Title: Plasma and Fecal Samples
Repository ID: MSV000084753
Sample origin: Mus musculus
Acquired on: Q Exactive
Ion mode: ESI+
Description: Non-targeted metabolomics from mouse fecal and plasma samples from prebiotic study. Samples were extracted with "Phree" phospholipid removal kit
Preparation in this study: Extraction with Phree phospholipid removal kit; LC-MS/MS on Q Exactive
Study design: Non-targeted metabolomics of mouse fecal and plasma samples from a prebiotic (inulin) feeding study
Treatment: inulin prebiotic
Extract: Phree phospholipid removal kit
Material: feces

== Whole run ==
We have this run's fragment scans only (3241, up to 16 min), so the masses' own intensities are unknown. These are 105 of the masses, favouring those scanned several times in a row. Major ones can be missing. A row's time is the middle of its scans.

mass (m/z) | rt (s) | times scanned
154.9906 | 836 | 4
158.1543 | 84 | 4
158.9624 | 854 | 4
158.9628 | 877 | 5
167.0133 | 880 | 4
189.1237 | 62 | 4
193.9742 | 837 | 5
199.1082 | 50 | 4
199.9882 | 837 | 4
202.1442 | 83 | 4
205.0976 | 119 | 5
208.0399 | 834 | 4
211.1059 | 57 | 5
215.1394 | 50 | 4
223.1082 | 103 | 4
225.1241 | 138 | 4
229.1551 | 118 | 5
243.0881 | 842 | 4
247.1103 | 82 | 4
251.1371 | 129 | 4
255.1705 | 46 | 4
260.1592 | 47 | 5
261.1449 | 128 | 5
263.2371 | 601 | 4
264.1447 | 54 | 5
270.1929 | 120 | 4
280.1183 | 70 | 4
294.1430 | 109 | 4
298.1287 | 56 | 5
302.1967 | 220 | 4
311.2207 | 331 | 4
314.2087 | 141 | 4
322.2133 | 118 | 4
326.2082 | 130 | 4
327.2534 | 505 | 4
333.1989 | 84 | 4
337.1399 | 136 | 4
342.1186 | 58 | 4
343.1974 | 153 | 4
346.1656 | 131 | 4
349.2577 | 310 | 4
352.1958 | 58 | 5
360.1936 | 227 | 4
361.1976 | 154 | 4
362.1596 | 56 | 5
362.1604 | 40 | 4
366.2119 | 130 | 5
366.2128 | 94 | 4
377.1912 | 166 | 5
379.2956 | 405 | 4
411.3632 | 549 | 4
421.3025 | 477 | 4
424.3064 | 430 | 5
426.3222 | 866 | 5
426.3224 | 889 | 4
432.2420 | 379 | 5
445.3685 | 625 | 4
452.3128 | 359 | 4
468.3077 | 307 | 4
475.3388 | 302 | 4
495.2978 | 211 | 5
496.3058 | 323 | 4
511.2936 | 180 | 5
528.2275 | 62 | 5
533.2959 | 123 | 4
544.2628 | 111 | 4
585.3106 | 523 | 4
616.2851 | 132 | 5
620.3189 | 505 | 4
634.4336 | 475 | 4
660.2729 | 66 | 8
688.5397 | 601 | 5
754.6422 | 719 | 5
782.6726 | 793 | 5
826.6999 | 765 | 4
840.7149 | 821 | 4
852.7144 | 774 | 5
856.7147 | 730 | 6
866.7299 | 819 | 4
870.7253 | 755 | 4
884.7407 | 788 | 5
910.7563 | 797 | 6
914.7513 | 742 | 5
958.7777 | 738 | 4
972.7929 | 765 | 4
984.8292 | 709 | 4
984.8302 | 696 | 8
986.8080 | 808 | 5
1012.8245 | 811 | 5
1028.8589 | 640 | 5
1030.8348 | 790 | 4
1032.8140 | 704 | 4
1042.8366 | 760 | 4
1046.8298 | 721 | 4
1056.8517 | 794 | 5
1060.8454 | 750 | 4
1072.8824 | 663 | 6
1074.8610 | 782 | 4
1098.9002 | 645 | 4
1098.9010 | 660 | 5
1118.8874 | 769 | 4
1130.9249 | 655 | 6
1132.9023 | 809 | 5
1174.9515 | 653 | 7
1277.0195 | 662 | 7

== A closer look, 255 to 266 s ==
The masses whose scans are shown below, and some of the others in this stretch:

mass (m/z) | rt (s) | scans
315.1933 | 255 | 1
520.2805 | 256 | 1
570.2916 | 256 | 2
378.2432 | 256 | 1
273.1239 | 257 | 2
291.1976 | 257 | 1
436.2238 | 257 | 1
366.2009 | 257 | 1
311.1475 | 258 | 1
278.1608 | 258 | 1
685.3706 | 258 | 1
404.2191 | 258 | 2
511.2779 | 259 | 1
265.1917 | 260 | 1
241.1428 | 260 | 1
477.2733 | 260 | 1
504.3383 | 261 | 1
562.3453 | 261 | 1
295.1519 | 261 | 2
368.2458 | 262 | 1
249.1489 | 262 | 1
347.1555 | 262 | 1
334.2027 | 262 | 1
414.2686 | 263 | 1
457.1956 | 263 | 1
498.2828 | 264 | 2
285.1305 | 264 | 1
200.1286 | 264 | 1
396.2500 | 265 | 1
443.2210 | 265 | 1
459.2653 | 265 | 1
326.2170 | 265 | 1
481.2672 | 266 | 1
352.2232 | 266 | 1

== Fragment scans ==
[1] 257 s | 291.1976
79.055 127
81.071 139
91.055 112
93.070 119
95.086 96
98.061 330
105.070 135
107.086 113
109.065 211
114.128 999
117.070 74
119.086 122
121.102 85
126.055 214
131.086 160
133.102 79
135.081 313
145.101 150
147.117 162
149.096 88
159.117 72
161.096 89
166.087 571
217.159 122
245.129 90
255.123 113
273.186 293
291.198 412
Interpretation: Ion formula probably C18H27O3+.
Assigned peaks:
  79.055: C6H7+
  81.071: C6H9+
  91.055: C7H7+
  93.070: C7H9+
  95.086: C7H11+
  105.070: C8H9+
  107.086: C8H11+
  109.065: C7H9O+
  117.070: C9H9+
  119.086: C9H11+
  121.102: C9H13+
  131.086: C10H11+
  133.102: C10H13+
  135.081: C9H11O+
  145.101: C11H13+
  147.117: C11H15+
  149.096: C10H13O+
  159.117: C12H15+
  161.096: C11H13O+
  217.159: C15H21O+ (C3H6O2 lost)
  273.186: C18H25O2+ (H2O lost)
  291.198: C18H27O3+ precursor

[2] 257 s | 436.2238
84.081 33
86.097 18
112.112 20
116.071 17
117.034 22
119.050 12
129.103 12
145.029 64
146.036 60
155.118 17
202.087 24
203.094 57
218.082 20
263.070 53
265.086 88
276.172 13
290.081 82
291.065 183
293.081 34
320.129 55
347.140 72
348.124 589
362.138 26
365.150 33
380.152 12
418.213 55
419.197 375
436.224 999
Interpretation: Ion C25H30N3O4+, likely [M+H]+ of C25H29N3O4; structure open.
Ranked candidates for C25H29N3O4 [M+H]+:
  0.28 Cadabicine, O=C1C=Cc2ccc(O)c(c2)Oc2ccc(cc2)C=CC(=O)NCCCNCCCCN1
  0.08 O=C1C=Cc2ccc(cc2)Oc2cc(ccc2O)C=CC(=O)NCCCNCCCCN1 (in silico)
  0.64 other
Assigned peaks:
  84.081: C5H10N+
  145.029: C9H5O2+
  146.036: C9H6O2+•
  202.087: C12H12NO2+
  263.070: C17H11O3+
  265.086: C17H13O3+
  290.081: C18H12NO3+
  291.065: C18H11O4+
  293.081: C18H13O4+
  320.129: C20H18NO3+
  347.140: C21H19N2O3+ (C4H11NO lost)
  348.124: C21H18NO4+ (C4H12N2 lost)
  362.138: C22H20NO4+ (C3H10N2 lost)
  365.150: C21H21N2O4+ (C4H9N lost)
  418.213: C25H28N3O3+ (H2O lost)
  419.197: C25H27N2O4+ (NH3 lost)
  436.224: C25H30N3O4+ precursor

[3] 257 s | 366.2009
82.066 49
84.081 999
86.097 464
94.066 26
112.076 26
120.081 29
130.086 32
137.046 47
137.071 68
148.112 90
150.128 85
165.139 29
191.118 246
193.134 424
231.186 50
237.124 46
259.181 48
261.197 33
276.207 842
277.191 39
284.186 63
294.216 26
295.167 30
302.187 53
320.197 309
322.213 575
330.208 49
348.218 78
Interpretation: Tentative formulas, best first: C18H28N3O5+, score 0.27. By mass alone: 150.128 C10H16N+, 148.112 C10H14N+, 137.071 C7H9N2O+, 86.097 C5H12N+, 84.081 C5H10N+. Possible markers: 86.097 (leucine or isoleucine immonium), 84.081 (lysine or pipecolate immonium).

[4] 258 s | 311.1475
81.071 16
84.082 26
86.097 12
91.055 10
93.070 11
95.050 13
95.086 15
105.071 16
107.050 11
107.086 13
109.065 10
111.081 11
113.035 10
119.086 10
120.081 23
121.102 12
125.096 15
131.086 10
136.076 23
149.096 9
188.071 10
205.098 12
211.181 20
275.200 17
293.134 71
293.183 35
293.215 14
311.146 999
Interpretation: By mass alone: 136.076 C8H10NO+, 131.086 C10H11+, 125.096 C8H13O+, 121.102 C9H13+, 120.081 C8H10N+, 119.086 C9H11+, 113.035 C4H5N2O2+, 111.081 C7H11O+, 107.086 C8H11+, 107.050 C7H7O+, 105.071 C8H9+, 95.086 C7H11+, 95.050 C6H7O+, 93.070 C7H9+, 91.055 C7H7+, 86.097 C5H12N+, 84.082 C5H10N+, 81.071 C6H9+. Possible markers: 136.076 (tyrosine immonium), 120.081 (phenylalanine immonium), 86.097 (leucine or isoleucine immonium).

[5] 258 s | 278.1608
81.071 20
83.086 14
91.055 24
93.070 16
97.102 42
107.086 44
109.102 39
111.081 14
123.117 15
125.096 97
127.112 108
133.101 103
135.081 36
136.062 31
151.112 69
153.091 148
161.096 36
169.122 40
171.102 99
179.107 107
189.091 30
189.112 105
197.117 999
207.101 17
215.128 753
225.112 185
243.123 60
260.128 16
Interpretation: Ion C12H24NO6+, likely [M+NH4]+ of C12H20O6; structure open.
Ranked candidates for C12H20O6 [M+NH4]+:
  0.14 O=C(O)CCCCCCCC(=O)CC(O)C(=O)O (in silico)
  0.09 8-[(2S,4S)-2,4-dihydroxy-3-oxooxolan-2-yl]octanoic acid, O=C(O)CCCCCCCC1(O)OCC(O)C1=O
  0.77 other
Assigned peaks:
  97.102: C7H13+
  107.086: C8H11+
  125.096: C8H13O+
  127.112: C8H15O+
  133.101: C10H13+
  151.112: C10H15O+
  153.091: C9H13O2+
  169.122: C10H17O2+
  171.102: C9H15O3+
  179.107: C11H15O2+
  189.112: C9H17O4+ (C3H7NO2 lost)
  197.117: C11H17O3+
  215.128: C11H19O4+ (CH5NO2 lost)
  225.112: C12H17O4+ (2 H2O + NH3 lost)
  243.123: C12H19O5+ (H2O + NH3 lost)

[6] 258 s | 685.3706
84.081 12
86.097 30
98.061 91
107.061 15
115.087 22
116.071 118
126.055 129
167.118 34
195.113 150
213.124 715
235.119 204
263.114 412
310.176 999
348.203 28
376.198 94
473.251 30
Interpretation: By mass alone: 126.055 C6H8NO2+, 116.071 C5H10NO2+, 98.061 C5H8NO+.

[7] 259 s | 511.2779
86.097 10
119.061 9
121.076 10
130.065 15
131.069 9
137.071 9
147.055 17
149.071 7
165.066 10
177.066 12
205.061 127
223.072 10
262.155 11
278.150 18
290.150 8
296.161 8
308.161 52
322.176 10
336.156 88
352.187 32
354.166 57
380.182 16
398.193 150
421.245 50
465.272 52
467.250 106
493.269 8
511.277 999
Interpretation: Tentative formulas, best first: C24H39N4O8+, score 0.26. Losses from the precursor: CH2O2 to 465.272. By mass alone: 130.065 C9H8N+, 121.076 C7H9N2+, 119.061 C7H7N2+, 86.097 C5H12N+.

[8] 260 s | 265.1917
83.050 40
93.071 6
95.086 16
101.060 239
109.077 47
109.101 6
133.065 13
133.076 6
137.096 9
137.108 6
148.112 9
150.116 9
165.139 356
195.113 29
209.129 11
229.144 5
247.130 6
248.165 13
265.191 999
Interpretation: Ion formula probably C15H25N2O2+.
Assigned peaks:
  83.050: C5H7O+
  95.086: C7H11+
  101.060: C5H9O2+
  109.077: C6H9N2+
  165.139: C10H17N2+
  195.113: C10H15N2O2+ (C5H10 lost)
  265.191: C15H25N2O2+ precursor

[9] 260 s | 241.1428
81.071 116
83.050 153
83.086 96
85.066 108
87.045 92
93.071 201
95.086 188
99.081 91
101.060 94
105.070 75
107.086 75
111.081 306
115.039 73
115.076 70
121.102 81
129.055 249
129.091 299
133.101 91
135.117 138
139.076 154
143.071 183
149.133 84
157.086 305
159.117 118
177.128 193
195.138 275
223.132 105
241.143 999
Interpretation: Ion C13H21O4+, likely [M+H]+ of C13H20O4; structure open.
Assigned peaks:
  81.071: C6H9+
  83.050: C5H7O+
  83.086: C6H11+
  85.066: C5H9O+
  87.045: C4H7O2+
  93.071: C7H9+
  95.086: C7H11+
  99.081: C6H11O+
  101.060: C5H9O2+
  105.070: C8H9+
  107.086: C8H11+
  111.081: C7H11O+
  115.039: C5H7O3+
  115.076: C6H11O2+
  121.102: C9H13+
  129.055: C6H9O3+
  129.091: C7H13O2+
  133.101: C10H13+
  135.117: C10H15+
  139.076: C8H11O2+
  143.071: C7H11O3+ (C6H10O lost)
  149.133: C11H17+ (C2H4O4 lost)
  157.086: C8H13O3+ (C5H8O lost)
  159.117: C12H15+
  177.128: C12H17O+ (CH2O2 + H2O lost)
  195.138: C12H19O2+ (CH2O2 lost)
  241.143: C13H21O4+ precursor

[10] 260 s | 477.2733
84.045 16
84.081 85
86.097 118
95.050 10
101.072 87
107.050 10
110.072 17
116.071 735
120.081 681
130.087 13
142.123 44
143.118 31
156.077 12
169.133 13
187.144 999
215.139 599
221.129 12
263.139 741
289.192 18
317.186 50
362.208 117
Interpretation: Ion C24H37N4O6+, likely [M+H]+ of C24H36N4O6; structure open. Likely class: Polypeptides.
Ranked candidates for C24H36N4O6 [M+H]+:
  0.13 CCC(C)C(NC(=O)C(N)C(C)O)C(=O)NC(Cc1ccccc1)C(=O)N1CCCC1C(=O)O (in silico)
  0.08 CC(C)CC(NC(=O)C(N)C(C)O)C(=O)NC(Cc1ccccc1)C(=O)N1CCCC1C(=O)O (in silico)
  0.79 other
Assigned peaks:
  84.081: C5H10N+
  86.097: C5H12N+
  101.072: C4H9N2O+
  116.071: C5H10NO2+
  120.081: C8H10N+
  142.123: C8H16NO+
  187.144: C9H19N2O2+
  215.139: C10H19N2O3+
  263.139: C14H19N2O3+
  317.186: C18H25N2O3+
  362.208: C19H28N3O4+

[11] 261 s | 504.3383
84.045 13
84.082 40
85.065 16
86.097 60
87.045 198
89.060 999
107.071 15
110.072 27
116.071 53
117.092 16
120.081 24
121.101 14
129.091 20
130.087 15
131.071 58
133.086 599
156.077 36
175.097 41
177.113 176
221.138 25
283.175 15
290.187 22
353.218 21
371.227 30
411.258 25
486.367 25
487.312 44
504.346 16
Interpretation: Ion C22H50NO11+, likely [M+NH4]+ of C22H46O11; structure open.
Ranked candidates for C22H46O11 [M+NH4]+:
  0.12 CC(O)COC(C)COCCOCCOCCOCCOCCOCCOCCOCCO (in silico)
  0.04 OCCOCCOCCOCCOCCCCOCCOCCOCCOCCOCCO
  0.03 CC(CO)OCC(C)OCCOCCOCCOCCOCCOCCOCCOCCO (in silico)
  0.81 other
Assigned peaks:
  87.045: C4H7O2+
  89.060: C4H9O2+
  131.071: C6H11O3+
  133.086: C6H13O3+
  175.097: C8H15O4+
  177.113: C8H17O4+
  487.312: C22H47O11+ (NH3 lost)

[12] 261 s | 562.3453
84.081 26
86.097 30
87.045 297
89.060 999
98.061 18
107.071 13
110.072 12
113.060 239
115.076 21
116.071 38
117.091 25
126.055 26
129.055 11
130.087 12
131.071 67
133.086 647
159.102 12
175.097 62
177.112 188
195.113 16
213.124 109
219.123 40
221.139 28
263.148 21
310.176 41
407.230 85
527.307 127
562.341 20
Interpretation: Ion formula probably C24H52NO13+.
Ranked candidates for C24H48O13 [M+NH4]+:
  0.26 O=CCOCCOCCOCCOCCOCCOCCOCCOCCOCCOCCOCCO
  0.04 COC(=O)CCOCCOCCOCCOCCOCCOCCOCCOCCOCCOCCO
  0.70 other
Assigned peaks:
  87.045: C4H7O2+
  89.060: C4H9O2+
  113.060: C6H9O2+
  131.071: C6H11O3+
  133.086: C6H13O3+
  175.097: C8H15O4+
  177.112: C8H17O4+
  219.123: C10H19O5+
  527.307: C24H47O12+ (H2O + NH3 lost)
  562.341: C24H52NO13+ precursor

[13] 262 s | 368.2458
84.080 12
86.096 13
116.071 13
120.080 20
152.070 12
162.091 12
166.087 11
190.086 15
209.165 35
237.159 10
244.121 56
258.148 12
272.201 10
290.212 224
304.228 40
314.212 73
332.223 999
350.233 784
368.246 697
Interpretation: Ion C20H34NO5+, likely [M+H]+ of C20H33NO5; structure open.
Ranked candidates for C20H33NO5 [M+H]+:
  0.12 CC1C(O)C=CC2CC(C(O)CCCCCCC(O)CC(=O)O)C=CN21 (in silico)
  0.88 other
Assigned peaks:
  290.212: C18H28NO2+ (C2H6O3 lost)
  304.228: C19H30NO2+ (CH2O2 + H2O lost)
  314.212: C20H28NO2+ (3 H2O lost)
  332.223: C20H30NO3+ (2 H2O lost)
  350.233: C20H32NO4+ (H2O lost)
  368.246: C20H34NO5+ precursor

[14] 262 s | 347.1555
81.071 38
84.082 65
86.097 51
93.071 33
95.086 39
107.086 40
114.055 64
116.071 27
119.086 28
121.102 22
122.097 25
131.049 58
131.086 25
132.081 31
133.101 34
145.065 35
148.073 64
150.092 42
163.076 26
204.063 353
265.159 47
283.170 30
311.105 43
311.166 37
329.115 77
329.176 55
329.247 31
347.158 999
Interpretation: By mass alone: 150.092 C9H12NO+, 133.101 C10H13+, 132.081 C9H10N+, 131.086 C10H11+, 122.097 C8H12N+, 121.102 C9H13+, 119.086 C9H11+, 116.071 C5H10NO2+, 114.055 C5H8NO2+, 107.086 C8H11+, 95.086 C7H11+, 93.071 C7H9+, 86.097 C5H12N+, 84.082 C5H10N+, 81.071 C6H9+. Possible markers: 84.082 (lysine or pipecolate immonium).

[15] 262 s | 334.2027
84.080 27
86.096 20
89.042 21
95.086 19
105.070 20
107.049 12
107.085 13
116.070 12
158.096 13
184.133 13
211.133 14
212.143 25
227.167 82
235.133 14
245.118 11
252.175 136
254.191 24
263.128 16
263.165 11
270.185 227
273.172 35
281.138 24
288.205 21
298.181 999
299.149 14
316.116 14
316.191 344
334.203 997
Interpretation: Ion C19H28NO4+, likely [M+H]+ of C19H27NO4; structure open.
Ranked candidates for C19H27NO4 [M+H]+:
  0.31 Drotebanol, COc1ccc2c(c1OC)C13CCN(C)C(C2)C1(O)CCC(O)C3
  0.69 other
Assigned peaks:
  252.175: C18H22N+
  270.185: C18H24NO+ (CH2O2 + H2O lost)
  298.181: C19H24NO2+ (2 H2O lost)
  316.191: C19H26NO3+ (H2O lost)
  334.203: C19H28NO4+ precursor

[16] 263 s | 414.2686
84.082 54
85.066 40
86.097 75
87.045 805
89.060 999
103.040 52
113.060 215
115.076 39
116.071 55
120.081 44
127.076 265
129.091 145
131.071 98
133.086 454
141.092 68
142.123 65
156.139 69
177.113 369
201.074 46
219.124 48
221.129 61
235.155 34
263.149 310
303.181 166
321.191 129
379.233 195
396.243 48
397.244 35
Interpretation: Ion formula probably C18H40NO9+. A better scan would help confirm this.
Assigned peaks:
  85.066: C5H9O+
  87.045: C4H7O2+
  89.060: C4H9O2+
  103.040: C4H7O3+
  113.060: C6H9O2+
  127.076: C7H11O2+
  129.091: C7H13O2+
  131.071: C6H11O3+
  133.086: C6H13O3+
  141.092: C8H13O2+
  156.139: C9H18NO+
  177.113: C8H17O4+
  219.124: C10H19O5+
  303.181: C15H27O6+
  321.191: C15H29O7+
  379.233: C18H35O8+ (H2O + NH3 lost)

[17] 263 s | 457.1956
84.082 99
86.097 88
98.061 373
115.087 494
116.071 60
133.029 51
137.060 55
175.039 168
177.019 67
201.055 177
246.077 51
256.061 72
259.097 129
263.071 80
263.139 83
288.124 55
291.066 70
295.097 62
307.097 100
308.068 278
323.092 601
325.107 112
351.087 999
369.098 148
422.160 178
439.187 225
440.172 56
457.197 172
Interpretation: Losses from the precursor: H2O to 439.187, H2O + NH3 to 422.160. By mass alone: 116.071 C5H10NO2+, 115.087 C5H11N2O+, 98.061 C5H8NO+, 86.097 C5H12N+, 84.082 C5H10N+.

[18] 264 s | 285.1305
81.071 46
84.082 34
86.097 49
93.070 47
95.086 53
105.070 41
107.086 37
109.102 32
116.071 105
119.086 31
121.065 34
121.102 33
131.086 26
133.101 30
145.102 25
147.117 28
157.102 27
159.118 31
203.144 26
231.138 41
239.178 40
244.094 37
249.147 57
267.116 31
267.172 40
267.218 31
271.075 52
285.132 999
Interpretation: By mass alone: 159.118 C12H15+, 157.102 C12H13+, 147.117 C11H15+, 145.102 C11H13+, 133.101 C10H13+, 131.086 C10H11+, 121.102 C9H13+, 121.065 C8H9O+, 119.086 C9H11+, 116.071 C5H10NO2+, 109.102 C8H13+, 107.086 C8H11+, 105.070 C8H9+, 95.086 C7H11+, 93.070 C7H9+, 84.082 C5H10N+, 81.071 C6H9+. Possible markers: 84.082 (lysine or pipecolate immonium).

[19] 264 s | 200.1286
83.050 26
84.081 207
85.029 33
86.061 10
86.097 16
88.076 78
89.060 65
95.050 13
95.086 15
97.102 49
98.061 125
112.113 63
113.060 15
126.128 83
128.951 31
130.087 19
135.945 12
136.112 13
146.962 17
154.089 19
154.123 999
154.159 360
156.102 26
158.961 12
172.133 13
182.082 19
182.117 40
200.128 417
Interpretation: Ion C10H18NO3+, likely [M+H]+ of C10H17NO3; structure open.
Assigned peaks:
  84.081: C5H10N+
  88.076: C4H10NO+
  89.060: C4H9O2+
  97.102: C7H13+
  98.061: C5H8NO+
  112.113: C7H14N+ (C3H4O3 lost)
  126.128: C8H16N+ (C2H2O3 lost)
  154.123: C9H16NO+ (CH2O2 lost)
  182.117: C10H16NO2+ (H2O lost)
  200.128: C10H18NO3+ precursor

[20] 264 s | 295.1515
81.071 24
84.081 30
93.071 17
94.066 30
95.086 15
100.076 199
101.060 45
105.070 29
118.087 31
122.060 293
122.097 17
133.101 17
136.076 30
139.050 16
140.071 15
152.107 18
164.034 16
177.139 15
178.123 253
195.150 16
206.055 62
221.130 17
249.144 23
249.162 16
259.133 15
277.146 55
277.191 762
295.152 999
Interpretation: Ion formula probably C14H24NaO5+. Another ion of the same compound would help confirm this. Some main peaks are unassigned, so the spectrum may be mixed.

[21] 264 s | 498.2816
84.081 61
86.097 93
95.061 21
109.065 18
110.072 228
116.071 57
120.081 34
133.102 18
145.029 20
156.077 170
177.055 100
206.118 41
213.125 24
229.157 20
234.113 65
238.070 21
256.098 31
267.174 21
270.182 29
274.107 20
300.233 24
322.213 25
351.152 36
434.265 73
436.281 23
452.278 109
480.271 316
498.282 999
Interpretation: Tentative formulas, best first: C24H40N3O8+, score 0.89. If right, neutral C24H39N3O8, [M+H]+. Assuming C24H40N3O8+: assigned ions: 480.271 C24H38N3O7+, 452.278 C23H38N3O6+, 436.281 C23H38N3O5+, 434.265 C23H36N3O5+, 322.213 C17H28N3O3+, 300.233 C20H30NO+, 270.182 C13H24N3O3+, 256.098 C15H14NO3+, 234.113 C13H16NO3+, 213.125 C10H17N2O3+, 206.118 C12H16NO2+, 177.055 C10H9O3+, 156.077 C6H10N3O2+, 145.029 C9H5O2+, 133.102 C10H13+, 120.081 C8H10N+, 116.071 C5H10NO2+, 110.072 C5H8N3+, 109.065 C7H9O+, 95.061 C5H7N2+, 86.097 C5H12N+, 84.081 C5H10N+. Losses from the precursor: H2O to 480.271, CH2O2 to 452.278, CH2O2 + H2O to 434.265.

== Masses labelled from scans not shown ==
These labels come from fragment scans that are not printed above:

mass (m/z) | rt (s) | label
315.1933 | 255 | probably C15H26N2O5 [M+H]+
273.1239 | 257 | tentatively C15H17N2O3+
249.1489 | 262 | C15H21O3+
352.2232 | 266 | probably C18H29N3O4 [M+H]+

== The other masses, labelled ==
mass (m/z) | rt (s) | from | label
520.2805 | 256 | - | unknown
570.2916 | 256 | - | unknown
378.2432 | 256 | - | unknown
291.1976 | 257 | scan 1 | tentatively C18H27O3+
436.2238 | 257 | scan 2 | probably C25H29N3O4 [M+H]+
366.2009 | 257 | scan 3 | unknown
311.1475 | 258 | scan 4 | unknown
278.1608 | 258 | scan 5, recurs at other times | probably C12H20O6 [M+NH4]+ (perhaps background, or a peak's tail)
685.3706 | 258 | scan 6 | unknown
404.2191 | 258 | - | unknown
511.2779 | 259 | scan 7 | unknown
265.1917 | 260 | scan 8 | tentatively C15H25N2O2+
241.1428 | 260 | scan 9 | probably C13H20O4 [M+H]+
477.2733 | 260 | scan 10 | probably C24H36N4O6 [M+H]+
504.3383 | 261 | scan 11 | probably C22H46O11 [M+NH4]+
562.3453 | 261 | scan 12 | tentatively C24H52NO13+, in a PEG-type series, so probably a contaminant
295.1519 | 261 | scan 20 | tentatively C14H24NaO5+ (the spectrum may be mixed)
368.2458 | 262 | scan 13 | probably C20H33NO5 [M+H]+
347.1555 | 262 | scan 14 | unknown
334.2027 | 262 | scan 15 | probably C19H27NO4 [M+H]+
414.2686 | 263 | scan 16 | tentatively C18H40NO9+
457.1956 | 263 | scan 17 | unknown
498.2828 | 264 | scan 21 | unknown
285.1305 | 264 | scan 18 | unknown
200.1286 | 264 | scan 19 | probably C10H17NO3 [M+H]+
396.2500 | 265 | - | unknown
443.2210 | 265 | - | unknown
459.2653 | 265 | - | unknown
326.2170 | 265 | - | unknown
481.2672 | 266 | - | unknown